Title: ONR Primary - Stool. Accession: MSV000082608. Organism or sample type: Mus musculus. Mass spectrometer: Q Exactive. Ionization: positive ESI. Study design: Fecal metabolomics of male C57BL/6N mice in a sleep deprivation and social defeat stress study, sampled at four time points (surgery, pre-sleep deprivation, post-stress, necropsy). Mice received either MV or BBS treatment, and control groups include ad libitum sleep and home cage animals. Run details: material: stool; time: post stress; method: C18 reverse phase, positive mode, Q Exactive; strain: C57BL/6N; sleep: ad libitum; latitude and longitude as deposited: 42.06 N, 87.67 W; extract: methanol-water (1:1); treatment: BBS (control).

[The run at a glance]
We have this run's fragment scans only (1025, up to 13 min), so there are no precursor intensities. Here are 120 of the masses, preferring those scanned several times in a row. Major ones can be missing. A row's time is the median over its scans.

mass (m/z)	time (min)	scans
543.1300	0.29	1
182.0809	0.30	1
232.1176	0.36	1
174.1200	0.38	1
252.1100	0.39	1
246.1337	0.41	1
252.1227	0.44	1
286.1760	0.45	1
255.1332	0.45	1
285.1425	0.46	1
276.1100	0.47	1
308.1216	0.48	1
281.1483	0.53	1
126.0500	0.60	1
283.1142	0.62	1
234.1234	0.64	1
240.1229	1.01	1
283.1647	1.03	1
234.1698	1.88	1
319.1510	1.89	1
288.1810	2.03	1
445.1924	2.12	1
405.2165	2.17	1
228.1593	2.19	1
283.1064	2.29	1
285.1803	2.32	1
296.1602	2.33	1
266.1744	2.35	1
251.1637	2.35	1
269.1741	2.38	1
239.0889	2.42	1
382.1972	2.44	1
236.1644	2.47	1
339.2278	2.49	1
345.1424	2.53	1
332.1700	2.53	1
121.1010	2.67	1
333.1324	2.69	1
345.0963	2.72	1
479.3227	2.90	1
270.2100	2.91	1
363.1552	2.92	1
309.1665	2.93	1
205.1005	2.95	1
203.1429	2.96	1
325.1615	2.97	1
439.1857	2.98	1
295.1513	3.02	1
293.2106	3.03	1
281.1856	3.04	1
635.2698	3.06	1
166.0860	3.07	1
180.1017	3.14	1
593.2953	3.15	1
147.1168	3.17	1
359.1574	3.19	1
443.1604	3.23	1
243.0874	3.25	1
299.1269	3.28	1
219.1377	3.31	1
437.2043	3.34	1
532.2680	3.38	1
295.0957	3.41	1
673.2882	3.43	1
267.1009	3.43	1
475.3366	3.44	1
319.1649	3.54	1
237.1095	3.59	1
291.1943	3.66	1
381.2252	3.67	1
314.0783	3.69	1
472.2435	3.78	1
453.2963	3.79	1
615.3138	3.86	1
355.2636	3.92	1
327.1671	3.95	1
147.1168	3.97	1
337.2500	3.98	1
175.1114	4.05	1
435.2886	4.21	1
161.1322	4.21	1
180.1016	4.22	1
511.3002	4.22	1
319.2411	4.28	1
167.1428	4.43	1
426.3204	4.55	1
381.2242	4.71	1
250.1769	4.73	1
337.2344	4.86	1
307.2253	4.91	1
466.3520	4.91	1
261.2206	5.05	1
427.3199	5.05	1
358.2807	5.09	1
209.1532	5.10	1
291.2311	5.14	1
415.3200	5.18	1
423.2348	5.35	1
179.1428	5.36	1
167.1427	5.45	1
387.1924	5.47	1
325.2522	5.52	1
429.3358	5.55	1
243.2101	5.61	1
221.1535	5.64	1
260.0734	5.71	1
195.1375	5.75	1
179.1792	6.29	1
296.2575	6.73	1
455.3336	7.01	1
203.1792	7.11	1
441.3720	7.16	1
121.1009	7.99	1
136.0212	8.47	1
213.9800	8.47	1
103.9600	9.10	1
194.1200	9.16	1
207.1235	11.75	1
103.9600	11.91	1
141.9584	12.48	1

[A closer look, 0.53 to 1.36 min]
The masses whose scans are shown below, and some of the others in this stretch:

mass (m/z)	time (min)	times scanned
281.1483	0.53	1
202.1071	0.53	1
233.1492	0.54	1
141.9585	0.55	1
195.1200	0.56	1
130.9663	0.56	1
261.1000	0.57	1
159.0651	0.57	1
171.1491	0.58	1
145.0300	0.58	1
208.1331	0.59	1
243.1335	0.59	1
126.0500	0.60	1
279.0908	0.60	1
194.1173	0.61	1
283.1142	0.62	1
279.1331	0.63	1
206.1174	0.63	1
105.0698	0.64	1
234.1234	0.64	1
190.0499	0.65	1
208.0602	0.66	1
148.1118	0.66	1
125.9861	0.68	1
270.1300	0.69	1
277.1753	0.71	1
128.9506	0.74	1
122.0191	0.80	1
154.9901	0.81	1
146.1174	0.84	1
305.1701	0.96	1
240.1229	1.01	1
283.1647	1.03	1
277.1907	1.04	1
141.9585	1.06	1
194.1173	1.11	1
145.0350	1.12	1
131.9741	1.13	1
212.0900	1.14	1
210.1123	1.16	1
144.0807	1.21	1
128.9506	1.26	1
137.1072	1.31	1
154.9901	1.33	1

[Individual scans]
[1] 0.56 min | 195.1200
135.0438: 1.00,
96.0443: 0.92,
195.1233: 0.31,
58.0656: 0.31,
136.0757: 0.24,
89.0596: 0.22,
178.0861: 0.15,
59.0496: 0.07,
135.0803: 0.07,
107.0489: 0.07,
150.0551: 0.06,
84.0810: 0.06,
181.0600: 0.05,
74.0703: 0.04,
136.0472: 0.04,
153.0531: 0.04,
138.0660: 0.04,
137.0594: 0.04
Low-mass fragments fit 84.0810 C5H10N+.

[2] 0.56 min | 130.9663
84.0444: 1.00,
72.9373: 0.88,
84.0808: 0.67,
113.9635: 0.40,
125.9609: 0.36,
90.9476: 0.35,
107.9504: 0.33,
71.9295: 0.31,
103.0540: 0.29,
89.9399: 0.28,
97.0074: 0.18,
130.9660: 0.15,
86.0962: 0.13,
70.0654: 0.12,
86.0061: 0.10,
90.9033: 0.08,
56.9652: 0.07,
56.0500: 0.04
Reads as inorganic or metal-containing ion.

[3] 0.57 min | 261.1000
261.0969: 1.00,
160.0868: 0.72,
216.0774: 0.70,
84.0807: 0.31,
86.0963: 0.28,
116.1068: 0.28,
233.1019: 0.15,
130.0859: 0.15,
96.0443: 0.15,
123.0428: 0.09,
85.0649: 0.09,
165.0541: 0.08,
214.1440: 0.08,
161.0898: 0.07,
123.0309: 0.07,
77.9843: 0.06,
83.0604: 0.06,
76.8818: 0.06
Low-mass fragments fit 160.0868 C9H10N3+, 130.0859 C6H12NO2+, 116.1068 C6H14NO+, 96.0443 C5H6NO+, 86.0963 C5H12N+, 85.0649 C5H9O+, 84.0807 C5H10N+, 83.0604 C4H7N2+.

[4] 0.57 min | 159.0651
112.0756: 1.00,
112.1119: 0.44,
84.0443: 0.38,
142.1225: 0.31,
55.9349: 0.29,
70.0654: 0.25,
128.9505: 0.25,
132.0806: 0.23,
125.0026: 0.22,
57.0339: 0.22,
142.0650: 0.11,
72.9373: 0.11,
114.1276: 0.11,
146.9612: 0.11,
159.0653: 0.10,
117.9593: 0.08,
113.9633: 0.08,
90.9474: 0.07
Low-mass fragments fit 84.0443 C4H6NO+, 57.0339 C3H5O+.

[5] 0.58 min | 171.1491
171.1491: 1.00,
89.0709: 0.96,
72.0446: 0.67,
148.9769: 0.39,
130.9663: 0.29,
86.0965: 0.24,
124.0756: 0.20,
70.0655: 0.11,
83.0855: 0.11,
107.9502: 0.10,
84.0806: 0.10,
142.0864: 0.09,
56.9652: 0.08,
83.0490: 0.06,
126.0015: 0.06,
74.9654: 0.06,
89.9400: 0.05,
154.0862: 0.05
[M+H]+ of C9H18N2O; best candidate, uncertain: 3-Cyclohexyl-1,1-dimethylurea, CN(C)C(=O)NC1CCCCC1.
Peak formulas, by exact mass:
- 171.1491 C9H19N2O+ (precursor)
- 89.0709 C3H9N2O+ loss of C6H10
- 86.0965 C5H12N+ loss of C4H7NO
- 84.0806 C5H10N+ loss of C4H9NO
- 83.0855 C6H11+ loss of C3H8N2O
- 83.0490 C5H7O+ loss of C4H12N2
- 72.0446 C3H6NO+ loss of C6H13N
- 70.0655 C4H8N+
Chance of each structure for C9H18N2O [M+H]+:
- 3-Cyclohexyl-1,1-dimethylurea, CN(C)C(=O)NC1CCCCC1 (0.56)
- something else (0.44)

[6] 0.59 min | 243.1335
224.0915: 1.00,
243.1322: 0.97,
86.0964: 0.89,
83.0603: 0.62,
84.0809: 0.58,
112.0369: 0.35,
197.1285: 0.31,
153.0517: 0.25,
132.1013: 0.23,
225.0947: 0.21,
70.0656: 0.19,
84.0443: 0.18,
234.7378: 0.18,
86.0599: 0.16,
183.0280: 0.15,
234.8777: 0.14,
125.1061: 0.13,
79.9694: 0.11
Ion formula C11H19N2O4+; adduct and structure open. Likely class: Carboxylic acids and derivatives.
Peak formulas, by exact mass:
- 243.1322 C11H19N2O4+ (precursor)
- 197.1285 C10H17N2O2+ loss of CH2O2
- 132.1013 C6H14NO2+
- 86.0964 C5H12N+
- 86.0599 C4H8NO+
- 84.0809 C5H10N+
- 84.0443 C4H6NO+
- 83.0603 C4H7N2+
- 70.0656 C4H8N+

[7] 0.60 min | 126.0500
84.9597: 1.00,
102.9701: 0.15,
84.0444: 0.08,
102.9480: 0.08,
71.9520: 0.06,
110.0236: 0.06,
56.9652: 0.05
Unknown.

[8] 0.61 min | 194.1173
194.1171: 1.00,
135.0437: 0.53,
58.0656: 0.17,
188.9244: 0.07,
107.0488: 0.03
[M]+ of C11H16NO2; a weak lead is (4-carboxyphenyl)methyl-trimethylazanium, C[N+](C)(C)Cc1ccc(C(=O)O)cc1 or something close to it.
Peak formulas, by exact mass:
- 194.1171 C11H16NO2+ (precursor)
- 135.0437 C8H7O2+ loss of C3H9N
- 107.0488 C7H7O+ loss of C4H9NO
- 58.0656 C3H8N+
Chance of each structure for C11H16NO2 [M]+:
- (4-carboxyphenyl)methyl-trimethylazanium, C[N+](C)(C)Cc1ccc(C(=O)O)cc1 (0.49)
- (3-carboxyphenyl)methyl-trimethylazanium, C[N+](C)(C)Cc1cccc(C(=O)O)c1 (0.06)
- something else (0.45)

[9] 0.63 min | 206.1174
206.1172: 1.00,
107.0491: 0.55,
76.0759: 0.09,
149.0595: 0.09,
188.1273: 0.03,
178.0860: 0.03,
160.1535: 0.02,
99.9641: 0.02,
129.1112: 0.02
Ion C12H16NO2+, likely [M+H]+ of C12H15NO2; structure open.
Peak formulas, by exact mass:
- 206.1172 C12H16NO2+ (precursor)
- 178.0860 C10H12NO2+ loss of C2H4
- 149.0595 C9H9O2+ loss of C3H7N
- 107.0491 C7H7O+ loss of C5H9NO
- 76.0759 C3H10NO+
Chance of each structure:
- N-cyclopropyl-3-(4-hydroxyphenyl)propanamide, O=C(CCc1ccc(O)cc1)NC1CC1 as [M+H]+ (0.43)
- O=C(CCc1ccc(O)cc1)NCCCO as [M+H-H2O]+ (in silico) (0.03)
- something else (0.54)

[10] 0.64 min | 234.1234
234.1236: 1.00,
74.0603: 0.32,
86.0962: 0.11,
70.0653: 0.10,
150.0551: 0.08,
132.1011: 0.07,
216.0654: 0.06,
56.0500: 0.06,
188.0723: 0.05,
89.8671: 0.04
Best ion formula, uncertain: C12H16N3O2+. This spectrum alone may not be enough to confirm it.
Peak formulas, by exact mass:
- 234.1236 C12H16N3O2+ (precursor)
- 150.0551 C8H8NO2+ loss of C4H8N2
- 86.0962 C5H12N+
- 74.0603 C3H8NO+
- 70.0653 C4H8N+
- 56.0500 C3H6N+

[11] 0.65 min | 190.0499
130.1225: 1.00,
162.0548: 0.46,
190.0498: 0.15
Ion formula C10H8NO3+; adduct and structure open. Much of the strong signal is not assigned to this ion.

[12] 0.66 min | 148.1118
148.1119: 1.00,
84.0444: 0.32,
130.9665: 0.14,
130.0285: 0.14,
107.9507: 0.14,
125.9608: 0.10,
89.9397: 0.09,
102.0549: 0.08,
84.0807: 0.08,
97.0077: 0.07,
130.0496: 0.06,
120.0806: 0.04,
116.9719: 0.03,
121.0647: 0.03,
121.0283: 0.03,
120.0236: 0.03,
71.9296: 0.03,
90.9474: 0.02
Ion formula C10H14N+; adduct and structure open. Possibly formed in the source.

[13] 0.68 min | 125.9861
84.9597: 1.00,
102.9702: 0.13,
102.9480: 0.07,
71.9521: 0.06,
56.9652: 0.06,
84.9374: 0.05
Likely calcium adduct ion: CaC3H4NO2+.

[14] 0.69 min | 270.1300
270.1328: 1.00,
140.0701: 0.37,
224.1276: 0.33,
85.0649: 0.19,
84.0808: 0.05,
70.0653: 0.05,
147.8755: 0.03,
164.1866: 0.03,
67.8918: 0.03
Low-mass fragments fit 85.0649 C5H9O+, 84.0808 C5H10N+, 70.0653 C4H8N+.

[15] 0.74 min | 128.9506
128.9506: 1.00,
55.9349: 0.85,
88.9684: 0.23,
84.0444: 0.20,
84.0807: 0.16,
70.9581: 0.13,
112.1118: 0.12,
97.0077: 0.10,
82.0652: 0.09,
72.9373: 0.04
Reads as inorganic or metal-containing ion.

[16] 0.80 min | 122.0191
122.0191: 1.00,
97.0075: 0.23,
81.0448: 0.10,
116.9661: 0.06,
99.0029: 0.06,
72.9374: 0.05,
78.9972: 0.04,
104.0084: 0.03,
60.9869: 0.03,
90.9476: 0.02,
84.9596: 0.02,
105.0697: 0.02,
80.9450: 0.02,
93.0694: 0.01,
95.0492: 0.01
Losses from the precursor: H2O to 104.0084.

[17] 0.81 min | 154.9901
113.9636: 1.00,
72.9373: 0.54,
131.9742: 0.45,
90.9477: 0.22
Reads as inorganic or metal-containing ion.

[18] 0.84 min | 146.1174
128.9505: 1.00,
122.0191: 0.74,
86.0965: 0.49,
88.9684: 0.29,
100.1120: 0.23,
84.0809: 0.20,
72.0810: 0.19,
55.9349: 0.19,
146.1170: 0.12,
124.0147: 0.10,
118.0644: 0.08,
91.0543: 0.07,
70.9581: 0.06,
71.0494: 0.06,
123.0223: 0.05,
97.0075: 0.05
Ion formula C7H16NO2+; adduct and structure open. Much of the strong signal is not assigned to this ion.

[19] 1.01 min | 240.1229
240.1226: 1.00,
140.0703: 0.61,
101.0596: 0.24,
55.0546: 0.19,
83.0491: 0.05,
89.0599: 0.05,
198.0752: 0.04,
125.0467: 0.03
Best ion formula, uncertain: C12H18NO4+. A better scan would help confirm this.
Peak formulas, by exact mass:
- 240.1226 C12H18NO4+ (precursor)
- 198.0752 C9H12NO4+ loss of C3H6
- 140.0703 C7H10NO2+
- 101.0596 C5H9O2+
- 89.0599 C4H9O2+
- 83.0491 C5H7O+
- 55.0546 C4H7+

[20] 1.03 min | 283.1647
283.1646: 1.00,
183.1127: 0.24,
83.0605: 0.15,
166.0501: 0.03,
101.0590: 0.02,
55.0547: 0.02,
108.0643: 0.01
Best ion formula, uncertain: C14H23N2O4+.
Peak formulas, by exact mass:
- 283.1646 C14H23N2O4+ (precursor)
- 183.1127 C9H15N2O2+
- 166.0501 C8H8NO3+
- 101.0590 C5H9O2+
- 83.0605 C4H7N2+
- 55.0547 C4H7+
Chance of each structure for C14H23N2O4 [M]+:
- Cc1n(CCCCC(=O)O)cc[n+]1CCCCC(=O)O (in silico) (0.16)
- something else (0.84)

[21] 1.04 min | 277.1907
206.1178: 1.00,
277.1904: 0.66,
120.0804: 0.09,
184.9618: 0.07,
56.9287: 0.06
Ion C16H25N2O2+, likely [M+H]+ of C16H24N2O2; structure open.
Peak formulas, by exact mass:
- 277.1904 C16H25N2O2+ (precursor)
- 206.1178 C12H16NO2+ loss of C4H9N
- 120.0804 C8H10N+
Chance of each structure for C16H24N2O2 [M+H]+:
- 2-(4-methoxyphenyl)-N-(3-pyrrolidin-1-ylpropyl)acetamide, COc1ccc(CC(=O)NCCCN2CCCC2)cc1 (0.13)
- COc1ccc(CC(=O)N(C)CCN2CCCC2)cc1 (0.04)
- COc1cccc(CC(=O)N(C)CCN2CCCC2)c1 (0.03)
- something else (0.80)

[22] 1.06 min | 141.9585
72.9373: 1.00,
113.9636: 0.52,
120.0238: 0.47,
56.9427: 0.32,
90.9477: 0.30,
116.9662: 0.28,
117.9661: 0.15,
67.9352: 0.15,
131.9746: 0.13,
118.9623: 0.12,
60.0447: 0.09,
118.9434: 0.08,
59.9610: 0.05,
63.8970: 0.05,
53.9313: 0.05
Reads as inorganic or metal-containing ion.

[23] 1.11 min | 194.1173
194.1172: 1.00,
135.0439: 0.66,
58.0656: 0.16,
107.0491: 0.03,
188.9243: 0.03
[M]+ of C11H16NO2; a weak lead is (4-carboxyphenyl)methyl-trimethylazanium, C[N+](C)(C)Cc1ccc(C(=O)O)cc1 or something close to it.
Peak formulas, by exact mass:
- 194.1172 C11H16NO2+ (precursor)
- 135.0439 C8H7O2+ loss of C3H9N
- 107.0491 C7H7O+ loss of C4H9NO
- 58.0656 C3H8N+
Chance of each structure for C11H16NO2 [M]+:
- (4-carboxyphenyl)methyl-trimethylazanium, C[N+](C)(C)Cc1ccc(C(=O)O)cc1 (0.50)
- (3-carboxyphenyl)methyl-trimethylazanium, C[N+](C)(C)Cc1cccc(C(=O)O)c1 (0.06)
- something else (0.44)

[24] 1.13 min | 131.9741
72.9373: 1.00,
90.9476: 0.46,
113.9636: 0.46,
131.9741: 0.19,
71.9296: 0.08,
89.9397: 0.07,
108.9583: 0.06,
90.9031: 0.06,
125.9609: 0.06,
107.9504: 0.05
Reads as inorganic or metal-containing ion.

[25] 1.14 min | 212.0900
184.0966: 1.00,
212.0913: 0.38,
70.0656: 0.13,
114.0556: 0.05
Ion C10H14NO4+, likely [M+H]+ of C10H13NO4; structure open.
Peak formulas, by exact mass:
- 212.0913 C10H14NO4+ (precursor)
- 184.0966 C9H14NO3+ loss of CO
- 114.0556 C5H8NO2+ loss of C5H6O2
- 70.0656 C4H8N+
Chance of each structure:
- O=C(CO)C1C(=O)CC2CCCN2C1=O as [M+H]+ (0.09)
- CC(CC(=O)O)C(=O)N1CCCC1C(=O)O as [M+H-H2O]+ (0.04)
- something else (0.87)

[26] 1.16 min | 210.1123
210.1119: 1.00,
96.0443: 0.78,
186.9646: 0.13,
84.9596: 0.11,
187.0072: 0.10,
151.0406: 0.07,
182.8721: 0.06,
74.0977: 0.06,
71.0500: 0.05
Ion C11H16NO3+, likely [M+H]+ of C11H15NO3; structure open. A better scan would help confirm this.
Peak formulas, by exact mass:
- 210.1119 C11H16NO3+ (precursor)
- 96.0443 C5H6NO+
- 71.0500 C4H7O+

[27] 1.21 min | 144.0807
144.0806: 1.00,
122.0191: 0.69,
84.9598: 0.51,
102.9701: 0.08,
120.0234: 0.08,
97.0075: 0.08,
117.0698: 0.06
Best ion formula, uncertain: C10H10N+. This ion alone may not settle the call. Much of the strong signal is not assigned to this ion.

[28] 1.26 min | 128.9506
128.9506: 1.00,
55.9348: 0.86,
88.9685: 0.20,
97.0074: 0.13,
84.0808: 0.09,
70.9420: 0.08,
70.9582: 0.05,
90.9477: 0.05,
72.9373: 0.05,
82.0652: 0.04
Reads as inorganic or metal-containing ion.

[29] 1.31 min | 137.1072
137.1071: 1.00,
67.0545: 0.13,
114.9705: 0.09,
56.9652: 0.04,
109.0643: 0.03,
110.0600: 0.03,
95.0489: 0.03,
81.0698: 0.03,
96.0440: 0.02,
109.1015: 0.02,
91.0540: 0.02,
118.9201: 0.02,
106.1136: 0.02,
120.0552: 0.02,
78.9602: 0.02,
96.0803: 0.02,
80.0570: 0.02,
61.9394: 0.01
Best ion formula, uncertain: C8H13N2+. This ion alone may not settle the call.

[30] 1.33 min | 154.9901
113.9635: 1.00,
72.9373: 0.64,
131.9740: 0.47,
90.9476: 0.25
Reads as inorganic or metal-containing ion.

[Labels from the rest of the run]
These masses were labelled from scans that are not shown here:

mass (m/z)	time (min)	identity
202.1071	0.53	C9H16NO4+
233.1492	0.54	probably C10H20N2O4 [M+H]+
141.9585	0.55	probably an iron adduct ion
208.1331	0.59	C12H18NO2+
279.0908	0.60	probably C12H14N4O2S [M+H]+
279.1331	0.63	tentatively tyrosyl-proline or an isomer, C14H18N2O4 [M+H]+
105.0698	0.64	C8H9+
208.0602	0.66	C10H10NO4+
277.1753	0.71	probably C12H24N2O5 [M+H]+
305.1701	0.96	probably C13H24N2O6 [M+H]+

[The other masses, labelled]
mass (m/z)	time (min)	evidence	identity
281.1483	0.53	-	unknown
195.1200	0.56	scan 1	unknown
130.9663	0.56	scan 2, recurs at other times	probably an inorganic or metal-containing ion (perhaps background, or a peak's tail)
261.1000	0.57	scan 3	unknown
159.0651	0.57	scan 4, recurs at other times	unknown (perhaps background, or a peak's tail)
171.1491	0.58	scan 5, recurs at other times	tentatively 3-Cyclohexyl-1,1-dimethylurea, C9H18N2O [M+H]+ (perhaps background, or a peak's tail)
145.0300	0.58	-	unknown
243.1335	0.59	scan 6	C11H19N2O4+
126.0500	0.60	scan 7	unknown
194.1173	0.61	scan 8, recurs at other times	tentatively (4-carboxyphenyl)methyl-trimethylazanium or an isomer, C11H16NO2 [M]+, usually a lab contaminant (perhaps background, or a peak's tail)
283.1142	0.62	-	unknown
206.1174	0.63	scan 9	probably C12H15NO2 [M+H]+
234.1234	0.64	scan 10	tentatively C12H16N3O2+
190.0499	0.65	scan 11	probably C10H8NO3+ (the spectrum may be mixed)
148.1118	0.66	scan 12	probably C10H14N+
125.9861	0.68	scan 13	probably a calcium adduct ion
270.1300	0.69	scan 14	unknown
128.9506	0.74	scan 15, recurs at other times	probably an inorganic or metal-containing ion (perhaps background, or a peak's tail)
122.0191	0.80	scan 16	unknown
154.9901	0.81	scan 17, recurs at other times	probably an inorganic or metal-containing ion (perhaps background, or a peak's tail)
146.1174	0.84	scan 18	probably C7H16NO2+ (the spectrum may be mixed)
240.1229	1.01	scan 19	tentatively C12H18NO4+
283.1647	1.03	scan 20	tentatively C14H23N2O4+
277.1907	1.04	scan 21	probably C16H24N2O2 [M+H]+
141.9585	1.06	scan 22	probably an inorganic or metal-containing ion
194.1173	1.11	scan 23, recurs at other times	tentatively (4-carboxyphenyl)methyl-trimethylazanium or an isomer, C11H16NO2 [M]+, usually a lab contaminant (perhaps background, or a peak's tail)
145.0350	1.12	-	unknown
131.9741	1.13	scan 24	probably an inorganic or metal-containing ion
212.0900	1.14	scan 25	probably C10H13NO4 [M+H]+
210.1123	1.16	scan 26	probably C11H15NO3 [M+H]+
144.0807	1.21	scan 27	tentatively C10H10N+ (the spectrum may be mixed)
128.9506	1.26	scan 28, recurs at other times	probably an inorganic or metal-containing ion (perhaps background, or a peak's tail)
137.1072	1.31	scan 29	tentatively C8H13N2+
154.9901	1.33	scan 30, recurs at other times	probably an inorganic or metal-containing ion (perhaps background, or a peak's tail)